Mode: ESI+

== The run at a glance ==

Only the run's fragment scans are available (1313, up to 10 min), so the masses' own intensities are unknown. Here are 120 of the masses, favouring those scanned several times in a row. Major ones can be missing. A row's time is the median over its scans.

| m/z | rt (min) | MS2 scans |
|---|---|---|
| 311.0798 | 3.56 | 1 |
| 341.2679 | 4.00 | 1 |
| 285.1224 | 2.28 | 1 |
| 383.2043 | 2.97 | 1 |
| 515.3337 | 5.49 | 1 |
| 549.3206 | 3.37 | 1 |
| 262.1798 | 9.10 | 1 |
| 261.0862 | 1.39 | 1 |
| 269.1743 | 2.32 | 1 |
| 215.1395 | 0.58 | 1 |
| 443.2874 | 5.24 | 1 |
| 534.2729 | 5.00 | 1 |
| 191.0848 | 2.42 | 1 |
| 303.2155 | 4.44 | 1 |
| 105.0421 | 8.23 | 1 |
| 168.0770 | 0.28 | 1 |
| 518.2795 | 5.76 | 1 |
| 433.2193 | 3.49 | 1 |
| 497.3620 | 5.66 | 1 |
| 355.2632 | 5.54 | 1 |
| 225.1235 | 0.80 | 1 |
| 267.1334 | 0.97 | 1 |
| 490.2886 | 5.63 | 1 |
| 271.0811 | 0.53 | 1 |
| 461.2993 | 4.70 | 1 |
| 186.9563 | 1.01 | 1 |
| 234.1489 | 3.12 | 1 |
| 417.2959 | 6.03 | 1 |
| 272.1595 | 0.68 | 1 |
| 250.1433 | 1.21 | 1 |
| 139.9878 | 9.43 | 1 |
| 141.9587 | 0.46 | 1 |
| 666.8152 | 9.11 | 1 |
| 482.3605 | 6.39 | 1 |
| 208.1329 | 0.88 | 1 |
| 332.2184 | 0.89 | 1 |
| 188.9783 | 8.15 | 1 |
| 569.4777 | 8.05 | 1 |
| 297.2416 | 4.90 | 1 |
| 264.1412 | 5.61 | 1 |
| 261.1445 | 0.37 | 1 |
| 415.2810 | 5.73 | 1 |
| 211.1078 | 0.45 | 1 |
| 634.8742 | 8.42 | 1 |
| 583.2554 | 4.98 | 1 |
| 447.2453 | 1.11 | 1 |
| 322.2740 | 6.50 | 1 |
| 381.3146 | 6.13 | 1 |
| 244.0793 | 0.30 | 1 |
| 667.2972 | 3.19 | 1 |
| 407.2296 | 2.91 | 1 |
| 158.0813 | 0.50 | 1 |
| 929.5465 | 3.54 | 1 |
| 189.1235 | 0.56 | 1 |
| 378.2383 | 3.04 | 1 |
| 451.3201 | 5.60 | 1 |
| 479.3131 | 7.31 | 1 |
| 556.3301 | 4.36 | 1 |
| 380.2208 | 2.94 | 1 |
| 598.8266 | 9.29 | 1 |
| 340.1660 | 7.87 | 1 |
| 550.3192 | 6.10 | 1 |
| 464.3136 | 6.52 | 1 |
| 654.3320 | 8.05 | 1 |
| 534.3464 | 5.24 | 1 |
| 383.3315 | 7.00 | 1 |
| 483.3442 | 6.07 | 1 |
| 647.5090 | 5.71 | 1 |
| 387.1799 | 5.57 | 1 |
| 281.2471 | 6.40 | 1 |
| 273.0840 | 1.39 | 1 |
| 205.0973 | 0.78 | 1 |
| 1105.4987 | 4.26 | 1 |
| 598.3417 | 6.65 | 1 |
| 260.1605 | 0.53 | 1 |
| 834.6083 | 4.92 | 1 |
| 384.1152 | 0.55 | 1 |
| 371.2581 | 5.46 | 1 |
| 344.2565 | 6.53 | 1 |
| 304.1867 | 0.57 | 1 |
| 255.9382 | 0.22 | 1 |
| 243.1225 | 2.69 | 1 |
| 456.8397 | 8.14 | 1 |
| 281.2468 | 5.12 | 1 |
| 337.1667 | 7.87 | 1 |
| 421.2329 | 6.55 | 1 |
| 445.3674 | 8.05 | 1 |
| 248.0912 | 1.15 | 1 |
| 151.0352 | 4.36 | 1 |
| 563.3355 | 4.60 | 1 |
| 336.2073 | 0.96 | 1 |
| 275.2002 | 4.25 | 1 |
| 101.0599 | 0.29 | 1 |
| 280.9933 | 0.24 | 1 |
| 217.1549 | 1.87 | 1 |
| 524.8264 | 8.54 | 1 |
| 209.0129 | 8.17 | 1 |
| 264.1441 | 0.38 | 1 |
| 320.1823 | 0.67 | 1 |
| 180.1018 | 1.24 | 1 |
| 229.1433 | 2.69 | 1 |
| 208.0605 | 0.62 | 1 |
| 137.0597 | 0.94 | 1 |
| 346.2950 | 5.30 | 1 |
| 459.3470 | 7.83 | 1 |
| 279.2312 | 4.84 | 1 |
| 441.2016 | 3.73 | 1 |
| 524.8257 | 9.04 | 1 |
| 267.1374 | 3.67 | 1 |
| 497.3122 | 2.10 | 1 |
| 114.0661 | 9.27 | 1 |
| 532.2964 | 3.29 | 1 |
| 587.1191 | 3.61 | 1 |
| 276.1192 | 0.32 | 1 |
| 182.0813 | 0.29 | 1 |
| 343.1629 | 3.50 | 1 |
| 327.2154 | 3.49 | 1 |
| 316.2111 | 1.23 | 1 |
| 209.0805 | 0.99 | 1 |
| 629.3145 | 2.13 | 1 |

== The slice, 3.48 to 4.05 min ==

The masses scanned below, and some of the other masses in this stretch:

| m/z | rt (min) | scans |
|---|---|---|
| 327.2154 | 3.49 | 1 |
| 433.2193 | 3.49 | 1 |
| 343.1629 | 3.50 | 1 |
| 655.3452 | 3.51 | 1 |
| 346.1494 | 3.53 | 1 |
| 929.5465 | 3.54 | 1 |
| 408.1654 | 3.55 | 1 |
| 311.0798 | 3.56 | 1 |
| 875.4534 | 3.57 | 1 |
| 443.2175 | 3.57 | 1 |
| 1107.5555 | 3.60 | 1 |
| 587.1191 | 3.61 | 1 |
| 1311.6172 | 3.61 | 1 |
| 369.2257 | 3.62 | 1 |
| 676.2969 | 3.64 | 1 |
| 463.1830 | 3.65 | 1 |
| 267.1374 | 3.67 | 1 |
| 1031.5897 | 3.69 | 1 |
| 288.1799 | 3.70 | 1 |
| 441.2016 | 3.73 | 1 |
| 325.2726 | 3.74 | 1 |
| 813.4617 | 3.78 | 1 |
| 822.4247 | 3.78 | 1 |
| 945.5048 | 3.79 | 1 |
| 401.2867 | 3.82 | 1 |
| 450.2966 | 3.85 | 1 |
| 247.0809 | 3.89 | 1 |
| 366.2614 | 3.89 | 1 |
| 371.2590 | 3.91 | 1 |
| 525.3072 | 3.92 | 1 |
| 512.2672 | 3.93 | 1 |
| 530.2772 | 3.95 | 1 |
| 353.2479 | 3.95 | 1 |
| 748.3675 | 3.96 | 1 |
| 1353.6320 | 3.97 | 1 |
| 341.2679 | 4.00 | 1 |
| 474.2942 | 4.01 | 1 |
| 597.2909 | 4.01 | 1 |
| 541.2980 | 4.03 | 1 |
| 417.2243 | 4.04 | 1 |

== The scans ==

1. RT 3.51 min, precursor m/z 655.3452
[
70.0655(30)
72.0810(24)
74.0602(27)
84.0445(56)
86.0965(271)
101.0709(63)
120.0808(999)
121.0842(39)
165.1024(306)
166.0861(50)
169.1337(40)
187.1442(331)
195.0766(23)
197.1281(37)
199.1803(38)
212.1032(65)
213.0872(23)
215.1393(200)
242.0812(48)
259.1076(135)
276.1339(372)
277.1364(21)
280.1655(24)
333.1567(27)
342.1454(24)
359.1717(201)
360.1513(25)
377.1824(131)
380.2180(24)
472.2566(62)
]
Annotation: C33H47N6O8+; most likely C33H46N6O8 as [M+H]+. No structure assigned. Confidence 0.94. Likely class: Carboxylic acids and derivatives.
Peak formulas, by exact mass: 84.0445: C4H6NO+; 86.0965: C5H12N+; 101.0709: C4H9N2O+; 120.0808: C8H10N+; 165.1024: C9H13N2O+; 166.0861: C9H12NO2+; 169.1337: C9H17N2O+; 187.1442: C9H19N2O2+; 212.1032: C9H14N3O3+; 215.1393: C10H19N2O3+; 242.0812: C14H12NO3+; 259.1076: C14H15N2O3+; 276.1339: C14H18N3O3+; 377.1824: C18H25N4O5+; 472.2566: C24H34N5O5+

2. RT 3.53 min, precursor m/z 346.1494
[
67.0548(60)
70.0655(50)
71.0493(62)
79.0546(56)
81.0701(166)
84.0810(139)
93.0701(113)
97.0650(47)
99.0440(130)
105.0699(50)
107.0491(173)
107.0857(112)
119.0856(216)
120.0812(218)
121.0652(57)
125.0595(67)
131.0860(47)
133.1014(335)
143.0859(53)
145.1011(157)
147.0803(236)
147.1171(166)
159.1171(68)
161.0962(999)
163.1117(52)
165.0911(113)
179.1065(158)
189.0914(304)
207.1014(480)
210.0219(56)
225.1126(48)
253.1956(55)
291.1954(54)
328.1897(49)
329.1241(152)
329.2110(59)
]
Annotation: Composition C15H24NO8+; not identified further. Confidence 0.95.
Peak formulas, by exact mass: 67.0548: C5H7+; 71.0493: C4H7O+; 79.0546: C6H7+; 81.0701: C6H9+; 93.0701: C7H9+; 97.0650: C6H9O+; 99.0440: C5H7O2+; 105.0699: C8H9+; 107.0491: C7H7O+; 107.0857: C8H11+; 119.0856: C9H11+; 121.0652: C8H9O+; 125.0595: C7H9O2+; 131.0860: C10H11+; 133.1014: C10H13+; 143.0859: C11H11+; 145.1011: C11H13+; 147.0803: C10H11O+; 147.1171: C11H15+; 159.1171: C12H15+; 161.0962: C11H13O+; 163.1117: C11H15O+; 165.0911: C10H13O2+; 179.1065: C11H15O2+; 189.0914: C12H13O2+; 207.1014: C12H15O3+; 225.1126: C12H17O4+; 329.1241: C15H21O8+ loss of NH3

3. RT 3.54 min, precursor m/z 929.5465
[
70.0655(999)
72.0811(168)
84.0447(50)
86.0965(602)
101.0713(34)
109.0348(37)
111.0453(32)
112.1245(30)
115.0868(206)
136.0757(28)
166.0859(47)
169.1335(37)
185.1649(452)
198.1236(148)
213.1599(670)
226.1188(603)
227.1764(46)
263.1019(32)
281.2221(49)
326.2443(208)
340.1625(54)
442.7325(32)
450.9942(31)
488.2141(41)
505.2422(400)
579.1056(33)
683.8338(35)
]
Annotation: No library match. Formula: undetermined. By mass alone: 115.0868 C5H11N2O+, 86.0965 C5H12N+, 84.0447 C4H6NO+, 72.0811 C4H10N+, 70.0655 C4H8N+.

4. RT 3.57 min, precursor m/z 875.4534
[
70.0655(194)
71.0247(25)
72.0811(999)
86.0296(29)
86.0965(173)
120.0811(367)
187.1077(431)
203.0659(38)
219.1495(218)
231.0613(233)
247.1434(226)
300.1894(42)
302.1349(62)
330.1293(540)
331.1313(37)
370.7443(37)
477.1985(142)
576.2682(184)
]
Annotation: C41H63N8O13+; most likely C41H62N8O13 as [M+H]+. No structure assigned. Confidence 0.95. Likely class: Polypeptides.
Peak formulas, by exact mass: 70.0655: C4H8N+; 72.0811: C4H10N+; 86.0965: C5H12N+; 120.0811: C8H10N+; 187.1077: C8H15N2O3+; 219.1495: C13H19N2O+; 231.0613: C8H11N2O6+; 247.1434: C14H19N2O2+; 300.1894: C9H26N5O6+

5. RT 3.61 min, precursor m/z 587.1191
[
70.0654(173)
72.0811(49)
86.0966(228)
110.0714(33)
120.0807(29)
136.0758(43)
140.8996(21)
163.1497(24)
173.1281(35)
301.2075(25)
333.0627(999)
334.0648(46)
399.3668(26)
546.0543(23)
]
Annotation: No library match. Formula: undetermined. By mass alone: 86.0966 C5H12N+, 70.0654 C4H8N+.

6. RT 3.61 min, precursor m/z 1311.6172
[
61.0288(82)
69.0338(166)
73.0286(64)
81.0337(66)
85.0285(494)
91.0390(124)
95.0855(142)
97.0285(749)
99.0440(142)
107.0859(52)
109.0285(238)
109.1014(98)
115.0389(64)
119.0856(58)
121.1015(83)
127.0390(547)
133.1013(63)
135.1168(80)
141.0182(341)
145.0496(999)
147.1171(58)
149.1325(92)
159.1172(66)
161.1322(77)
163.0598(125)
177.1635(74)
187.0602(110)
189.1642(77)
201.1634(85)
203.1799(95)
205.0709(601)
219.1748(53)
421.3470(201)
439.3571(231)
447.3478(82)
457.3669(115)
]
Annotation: Composition C61H99O30+; not identified further. Confidence 0.92.
Peak formulas, by exact mass: 61.0288: C2H5O2+; 69.0338: C4H5O+; 73.0286: C3H5O2+; 81.0337: C5H5O+; 85.0285: C4H5O2+; 91.0390: C3H7O3+; 95.0855: C7H11+; 97.0285: C5H5O2+; 99.0440: C5H7O2+; 107.0859: C8H11+; 109.0285: C6H5O2+; 109.1014: C8H13+; 115.0389: C5H7O3+; 119.0856: C9H11+; 121.1015: C9H13+; 127.0390: C6H7O3+; 133.1013: C10H13+; 135.1168: C10H15+; 141.0182: C6H5O4+; 145.0496: C6H9O4+; 147.1171: C11H15+; 149.1325: C11H17+; 159.1172: C12H15+; 161.1322: C12H17+; 163.0598: C6H11O5+; 177.1635: C13H21+; 187.0602: C8H11O5+; 189.1642: C14H21+; 201.1634: C15H21+; 203.1799: C15H23+; 205.0709: C8H13O6+; 219.1748: C15H23O+; 421.3470: C30H45O+; 439.3571: C30H47O2+; 447.3478: C28H47O4+; 457.3669: C30H49O3+

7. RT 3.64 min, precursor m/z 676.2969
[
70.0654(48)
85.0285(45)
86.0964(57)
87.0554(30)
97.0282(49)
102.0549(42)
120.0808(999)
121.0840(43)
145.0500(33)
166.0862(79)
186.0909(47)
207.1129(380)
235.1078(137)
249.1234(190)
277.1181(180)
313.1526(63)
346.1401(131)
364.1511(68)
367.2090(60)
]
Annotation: C35H42N5O9+; most likely C35H41N5O9 as [M+H]+. No structure assigned. Confidence 0.99.
Structure candidates for C35H41N5O9 [M+H]+, most likely first: NC(Cc1ccccc1)C(=O)NC(CCC(=O)O)C(=O)NC(CO)C(=O)NC(Cc1ccccc1)C(=O)NC(Cc1ccccc1)C(=O)O (in silico) 19%; NC(CO)C(=O)NC(Cc1ccccc1)C(=O)NC(CCC(=O)O)C(=O)NC(Cc1ccccc1)C(=O)NC(Cc1ccccc1)C(=O)O (in silico) 3%; something else 78%
Peak formulas, by exact mass: 70.0654: C4H8N+; 85.0285: C4H5O2+; 86.0964: C5H12N+; 97.0282: C5H5O2+; 102.0549: C4H8NO2+; 120.0808: C8H10N+; 166.0862: C9H12NO2+; 186.0909: C12H12NO+; 207.1129: C11H15N2O2+; 235.1078: C12H15N2O3+; 249.1234: C13H17N2O3+; 277.1181: C14H17N2O4+; 346.1401: C17H20N3O5+; 364.1511: C17H22N3O6+; 367.2090: C15H31N2O8+

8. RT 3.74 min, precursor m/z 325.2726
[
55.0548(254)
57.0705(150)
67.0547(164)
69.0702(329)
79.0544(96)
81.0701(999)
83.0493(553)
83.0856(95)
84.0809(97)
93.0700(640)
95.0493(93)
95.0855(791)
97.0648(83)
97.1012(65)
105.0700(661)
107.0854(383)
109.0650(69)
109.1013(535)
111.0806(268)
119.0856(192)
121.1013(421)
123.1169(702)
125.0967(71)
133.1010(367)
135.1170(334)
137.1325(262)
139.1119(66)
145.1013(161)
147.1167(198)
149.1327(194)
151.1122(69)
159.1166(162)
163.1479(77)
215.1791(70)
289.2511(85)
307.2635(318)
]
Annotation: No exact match. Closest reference: FA 18:1;O2 ([M+H-H2O]+ 297.2424), shifted by +28.0313 (+C2H4). That gives C20H37O3+. Suggests C2H4 more (chain two carbons longer, or two methyls). Treat the relationship as a lead only.
Peak formulas, by exact mass: 55.0548: C4H7+; 57.0705: C4H9+; 67.0547: C5H7+; 69.0702: C5H9+; 79.0544: C6H7+; 81.0701: C6H9+; 83.0493: C5H7O+; 83.0856: C6H11+; 93.0700: C7H9+; 95.0855: C7H11+; 97.0648: C6H9O+; 97.1012: C7H13+; 105.0700: C8H9+; 107.0854: C8H11+; 109.1013: C8H13+; 111.0806: C7H11O+; 119.0856: C9H11+; 121.1013: C9H13+; 123.1169: C9H15+; 125.0967: C8H13O+; 133.1010: C10H13+; 135.1170: C10H15+; 137.1325: C10H17+; 139.1119: C9H15O+; 145.1013: C11H13+; 147.1167: C11H15+; 149.1327: C11H17+; 159.1166: C12H15+; 163.1479: C12H19+; 307.2635: C20H35O2+ loss of H2O

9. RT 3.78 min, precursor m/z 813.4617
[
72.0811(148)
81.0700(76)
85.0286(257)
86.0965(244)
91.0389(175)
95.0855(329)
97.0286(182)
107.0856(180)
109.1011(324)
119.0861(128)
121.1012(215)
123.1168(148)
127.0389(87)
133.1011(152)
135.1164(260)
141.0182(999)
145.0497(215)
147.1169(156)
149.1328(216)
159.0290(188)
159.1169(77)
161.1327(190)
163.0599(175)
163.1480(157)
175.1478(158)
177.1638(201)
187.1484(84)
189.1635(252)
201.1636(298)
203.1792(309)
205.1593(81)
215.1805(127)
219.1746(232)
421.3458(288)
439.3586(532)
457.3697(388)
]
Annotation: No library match. Formula: undetermined. By mass alone: 163.1480 C12H19+, 161.1327 C12H17+, 159.1169 C12H15+, 149.1328 C11H17+, 147.1169 C11H15+, 135.1164 C10H15+, 133.1011 C10H13+, 123.1168 C9H15+, 121.1012 C9H13+, 119.0861 C9H11+, 109.1011 C8H13+, 107.0856 C8H11+, 97.0286 C5H5O2+, 95.0855 C7H11+, 91.0389 C3H7O3+, 86.0965 C5H12N+, 85.0286 C4H5O2+, 81.0700 C6H9+, 72.0811 C4H10N+.

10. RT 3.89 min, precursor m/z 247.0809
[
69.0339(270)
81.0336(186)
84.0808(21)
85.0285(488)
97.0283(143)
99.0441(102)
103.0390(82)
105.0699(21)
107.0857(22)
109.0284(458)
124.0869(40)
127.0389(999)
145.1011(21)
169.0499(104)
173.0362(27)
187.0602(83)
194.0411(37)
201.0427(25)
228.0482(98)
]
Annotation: Composition C10H15O7+; not identified further. Confidence 1.00.
Structure candidates, most likely first: CC(=O)OC1C2COC(O2)C(OC(C)=O)C1O as [M+H]+ 9%; cellulose acetate, CC(=O)OCC1OC(O)C(OC(C)=O)C(O)C1O as [M+H-H2O]+ 5%; CC(=O)OC1C2OCC(O2)C(O)C1OC(C)=O as [M+H]+ 4%; CC(=O)OCC1OC(O)(COC(C)=O)C(O)C1O as [M+H-H2O]+ 4%; something else 78%
Peak formulas, by exact mass: 69.0339: C4H5O+; 81.0336: C5H5O+; 85.0285: C4H5O2+; 97.0283: C5H5O2+; 99.0441: C5H7O2+; 103.0390: C4H7O3+; 109.0284: C6H5O2+; 127.0389: C6H7O3+; 169.0499: C8H9O4+ loss of C2H6O3; 187.0602: C8H11O5+ loss of C2H4O2

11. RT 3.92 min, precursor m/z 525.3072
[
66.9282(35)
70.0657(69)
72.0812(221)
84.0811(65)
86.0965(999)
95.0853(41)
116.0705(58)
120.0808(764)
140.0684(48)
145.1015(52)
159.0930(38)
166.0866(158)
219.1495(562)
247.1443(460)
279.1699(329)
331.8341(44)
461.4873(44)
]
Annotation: C29H41N4O5+; most likely C29H40N4O5 as [M+H]+. No structure assigned. Confidence 0.96.
Structure candidates for C29H40N4O5 [M+H]+, most likely first: CC(C)CC(NC(=O)C(NC(=O)C(N)Cc1ccccc1)C(C)C)C(=O)NC(Cc1ccccc1)C(=O)O (in silico) 18%; CCC(C)C(NC(=O)C(NC(=O)C(N)Cc1ccccc1)C(C)C)C(=O)NC(Cc1ccccc1)C(=O)O (in silico) 5%; something else 77%
Peak formulas, by exact mass: 70.0657: C4H8N+; 72.0812: C4H10N+; 84.0811: C5H10N+; 86.0965: C5H12N+; 95.0853: C7H11+; 116.0705: C5H10NO2+; 120.0808: C8H10N+; 145.1015: C11H13+; 166.0866: C9H12NO2+; 219.1495: C13H19N2O+; 247.1443: C14H19N2O2+; 279.1699: C15H23N2O3+

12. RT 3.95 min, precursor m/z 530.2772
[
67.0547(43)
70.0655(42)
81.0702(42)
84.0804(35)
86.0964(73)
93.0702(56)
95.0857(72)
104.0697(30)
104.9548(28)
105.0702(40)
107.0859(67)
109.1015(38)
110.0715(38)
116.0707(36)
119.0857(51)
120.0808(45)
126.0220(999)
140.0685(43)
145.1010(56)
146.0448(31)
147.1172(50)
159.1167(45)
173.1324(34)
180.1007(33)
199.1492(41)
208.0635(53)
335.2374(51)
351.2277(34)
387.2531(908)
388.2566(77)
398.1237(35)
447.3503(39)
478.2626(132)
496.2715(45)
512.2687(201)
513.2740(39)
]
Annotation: Tentative composition C26H44NO8S+. Confidence 0.88.
Peak formulas, by exact mass: 67.0547: C5H7+; 70.0655: C4H8N+; 81.0702: C6H9+; 86.0964: C5H12N+; 93.0702: C7H9+; 95.0857: C7H11+; 107.0859: C8H11+; 119.0857: C9H11+; 120.0808: C8H10N+; 126.0220: C2H8NO3S+; 145.1010: C11H13+; 147.1172: C11H15+; 159.1167: C12H15+; 199.1492: C15H19+; 208.0635: C7H14NO4S+; 335.2374: C24H31O+; 387.2531: C24H35O4+; 512.2687: C26H42NO7S+ loss of H2O

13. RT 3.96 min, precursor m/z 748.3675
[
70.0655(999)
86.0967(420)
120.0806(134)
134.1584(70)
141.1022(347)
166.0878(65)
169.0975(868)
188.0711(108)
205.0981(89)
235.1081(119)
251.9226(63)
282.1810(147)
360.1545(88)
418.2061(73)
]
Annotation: C38H50N7O9+; most likely C38H49N7O9 as [M+H]+. No structure assigned. Confidence 0.98. Likely class: Polypeptides.
Structure candidates for C38H49N7O9 [M+H]+, most likely first: CC(C)CC(NC(=O)C(C)NC(=O)C1CCCN1C(=O)C(Cc1ccccc1)NC(=O)C(N)CC(=O)O)C(=O)NC(Cc1c[nH]c2ccccc12)C(=O)O (in silico) 13%; something else 87%
Peak formulas, by exact mass: 70.0655: C4H8N+; 86.0967: C5H12N+; 120.0806: C8H10N+; 141.1022: C7H13N2O+; 169.0975: C8H13N2O2+; 188.0711: C11H10NO2+; 205.0981: C11H13N2O2+; 235.1081: C12H15N2O3+; 282.1810: C14H24N3O3+; 360.1545: C18H22N3O5+

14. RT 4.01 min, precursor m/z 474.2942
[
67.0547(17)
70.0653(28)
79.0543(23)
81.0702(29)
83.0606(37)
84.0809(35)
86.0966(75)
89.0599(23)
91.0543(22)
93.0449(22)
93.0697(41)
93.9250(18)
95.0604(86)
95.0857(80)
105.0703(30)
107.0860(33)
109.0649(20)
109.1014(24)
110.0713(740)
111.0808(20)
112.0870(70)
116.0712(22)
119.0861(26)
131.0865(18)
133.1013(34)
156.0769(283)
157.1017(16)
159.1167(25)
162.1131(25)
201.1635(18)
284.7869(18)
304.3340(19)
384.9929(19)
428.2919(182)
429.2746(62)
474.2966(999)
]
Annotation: Level 3: related to the [M+H]+ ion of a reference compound, CC(CCC(=O)O)C1CCC2C3C(O)CC4CC(NC(Cc5cnc[nH]5)C(=O)O)CCC4(C)C3CCC12C, with -C4H8 (-56.0626 Da). Likely C26H39N3O5, observed as [M+H]+. The formula is firmer than the structure.
Peak formulas, by exact mass: 67.0547: C5H7+; 79.0543: C6H7+; 81.0702: C6H9+; 83.0606: C4H7N2+; 91.0543: C7H7+; 93.0449: C5H5N2+; 93.0697: C7H9+; 95.0604: C5H7N2+; 95.0857: C7H11+; 105.0703: C8H9+; 107.0860: C8H11+; 109.1014: C8H13+; 110.0713: C5H8N3+; 112.0870: C5H10N3+; 119.0861: C9H11+; 131.0865: C10H11+; 133.1013: C10H13+; 156.0769: C6H10N3O2+; 157.1017: C12H13+; 159.1167: C12H15+; 201.1635: C15H21+; 428.2919: C25H38N3O3+ loss of CH2O2; 474.2966: precursor

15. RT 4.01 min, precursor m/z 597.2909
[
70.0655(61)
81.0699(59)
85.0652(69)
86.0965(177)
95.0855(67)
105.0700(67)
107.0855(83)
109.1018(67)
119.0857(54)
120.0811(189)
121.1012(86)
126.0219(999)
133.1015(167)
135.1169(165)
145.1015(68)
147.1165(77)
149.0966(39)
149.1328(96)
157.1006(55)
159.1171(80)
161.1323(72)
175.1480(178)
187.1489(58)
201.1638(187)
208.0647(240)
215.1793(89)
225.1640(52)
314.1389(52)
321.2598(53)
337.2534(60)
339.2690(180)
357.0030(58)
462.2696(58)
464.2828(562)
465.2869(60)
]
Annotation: [M+NH4]+ of C26H45NO9S2; probably Taurochenodeoxycholic acid 3-sulfate, CC(CCC(=O)NCCS(=O)(=O)O)C1CCC2C3C(O)CC4CC(OS(=O)(=O)O)CCC4(C)C3CCC12C or a near isomer. Confidence 0.86. Likely class: Steroids and steroid derivatives.
Structure candidates for C26H45NO9S2 [M+NH4]+, most likely first: Taurochenodeoxycholic acid 3-sulfate, CC(CCC(=O)NCCS(=O)(=O)O)C1CCC2C3C(O)CC4CC(OS(=O)(=O)O)CCC4(C)C3CCC12C 36%; Taurochenodeoxycholic acid 7-sulfate, CC(CCC(=O)NCCS(=O)(=O)O)C1CCC2C3C(OS(=O)(=O)O)CC4CC(O)CCC4(C)C3CCC12C 12%; taurodeoxycholic acid 3-sulfate, CC(CCC(=O)NCCS(=O)(=O)O)C1CCC2C3CCC4CC(OS(=O)(=O)O)CCC4(C)C3CC(O)C12C 9%; something else 43%
Peak formulas, by exact mass: 70.0655: C4H8N+; 81.0699: C6H9+; 85.0652: C5H9O+; 86.0965: C5H12N+; 95.0855: C7H11+; 105.0700: C8H9+; 107.0855: C8H11+; 109.1018: C8H13+; 119.0857: C9H11+; 120.0811: C8H10N+; 121.1012: C9H13+; 126.0219: C2H8NO3S+; 133.1015: C10H13+; 135.1169: C10H15+; 145.1015: C11H13+; 147.1165: C11H15+; 149.1328: C11H17+; 157.1006: C12H13+; 159.1171: C12H15+; 161.1323: C12H17+; 175.1480: C13H19+; 187.1489: C14H19+; 201.1638: C15H21+; 208.0647: C7H14NO4S+; 215.1793: C16H23+; 225.1640: C17H21+; 314.1389: C18H20NO4+; 321.2598: C21H37S+; 339.2690: C24H35O+

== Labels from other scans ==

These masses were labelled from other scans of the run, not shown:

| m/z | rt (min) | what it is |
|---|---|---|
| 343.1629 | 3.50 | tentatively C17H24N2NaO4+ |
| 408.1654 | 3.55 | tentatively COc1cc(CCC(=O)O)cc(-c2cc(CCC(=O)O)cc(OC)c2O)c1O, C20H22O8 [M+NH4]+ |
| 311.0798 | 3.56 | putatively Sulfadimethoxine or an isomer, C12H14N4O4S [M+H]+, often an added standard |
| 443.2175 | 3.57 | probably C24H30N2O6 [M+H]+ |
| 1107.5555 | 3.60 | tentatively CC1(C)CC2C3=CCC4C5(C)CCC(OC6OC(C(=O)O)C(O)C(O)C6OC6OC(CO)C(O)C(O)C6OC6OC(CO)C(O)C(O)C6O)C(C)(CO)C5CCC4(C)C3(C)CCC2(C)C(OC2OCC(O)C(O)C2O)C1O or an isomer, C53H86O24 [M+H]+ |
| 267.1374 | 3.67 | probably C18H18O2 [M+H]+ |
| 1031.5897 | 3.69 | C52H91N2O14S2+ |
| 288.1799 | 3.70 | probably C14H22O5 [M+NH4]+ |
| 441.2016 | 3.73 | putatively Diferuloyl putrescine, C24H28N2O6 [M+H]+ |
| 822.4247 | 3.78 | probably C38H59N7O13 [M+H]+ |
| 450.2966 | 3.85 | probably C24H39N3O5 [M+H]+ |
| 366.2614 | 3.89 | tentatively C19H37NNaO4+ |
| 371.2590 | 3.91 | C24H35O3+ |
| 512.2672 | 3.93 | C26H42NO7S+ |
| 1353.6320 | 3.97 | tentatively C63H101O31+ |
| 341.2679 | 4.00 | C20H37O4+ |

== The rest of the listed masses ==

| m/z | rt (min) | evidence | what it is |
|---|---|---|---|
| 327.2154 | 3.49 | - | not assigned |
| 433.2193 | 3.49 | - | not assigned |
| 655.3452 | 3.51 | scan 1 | probably C33H46N6O8 [M+H]+ |
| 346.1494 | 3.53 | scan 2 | C15H24NO8+ |
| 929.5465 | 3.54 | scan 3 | not assigned |
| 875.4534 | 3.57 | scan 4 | probably C41H62N8O13 [M+H]+ |
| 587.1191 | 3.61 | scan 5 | not assigned |
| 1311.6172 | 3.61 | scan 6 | C61H99O30+ |
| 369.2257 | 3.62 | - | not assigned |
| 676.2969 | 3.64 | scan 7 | probably C35H41N5O9 [M+H]+ |
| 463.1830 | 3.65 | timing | probably [M+Na]+ of the molecule that gives 441.2016 (putatively Diferuloyl putrescine) |
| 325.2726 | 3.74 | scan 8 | C20H37O3+ |
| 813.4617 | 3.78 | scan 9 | not assigned |
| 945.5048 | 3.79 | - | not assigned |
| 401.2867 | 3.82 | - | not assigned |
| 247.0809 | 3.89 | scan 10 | C10H15O7+ |
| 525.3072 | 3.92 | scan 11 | probably C29H40N4O5 [M+H]+ |
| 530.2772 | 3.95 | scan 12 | tentatively C26H44NO8S+ |
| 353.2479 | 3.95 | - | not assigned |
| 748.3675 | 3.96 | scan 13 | probably C38H49N7O9 [M+H]+ |
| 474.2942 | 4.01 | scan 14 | probably C26H39N3O5 [M+H]+ |
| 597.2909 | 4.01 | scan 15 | likely Taurochenodeoxycholic acid 3-sulfate or an isomer, C26H45NO9S2 [M+NH4]+ |
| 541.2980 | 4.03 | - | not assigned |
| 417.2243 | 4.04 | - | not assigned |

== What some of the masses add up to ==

- At 3.73 min, 2 masses probably come from one molecule, putatively Diferuloyl putrescine (C24H28N2O6): 441.2016 [M+H]+ and 463.1830 [M+Na]+.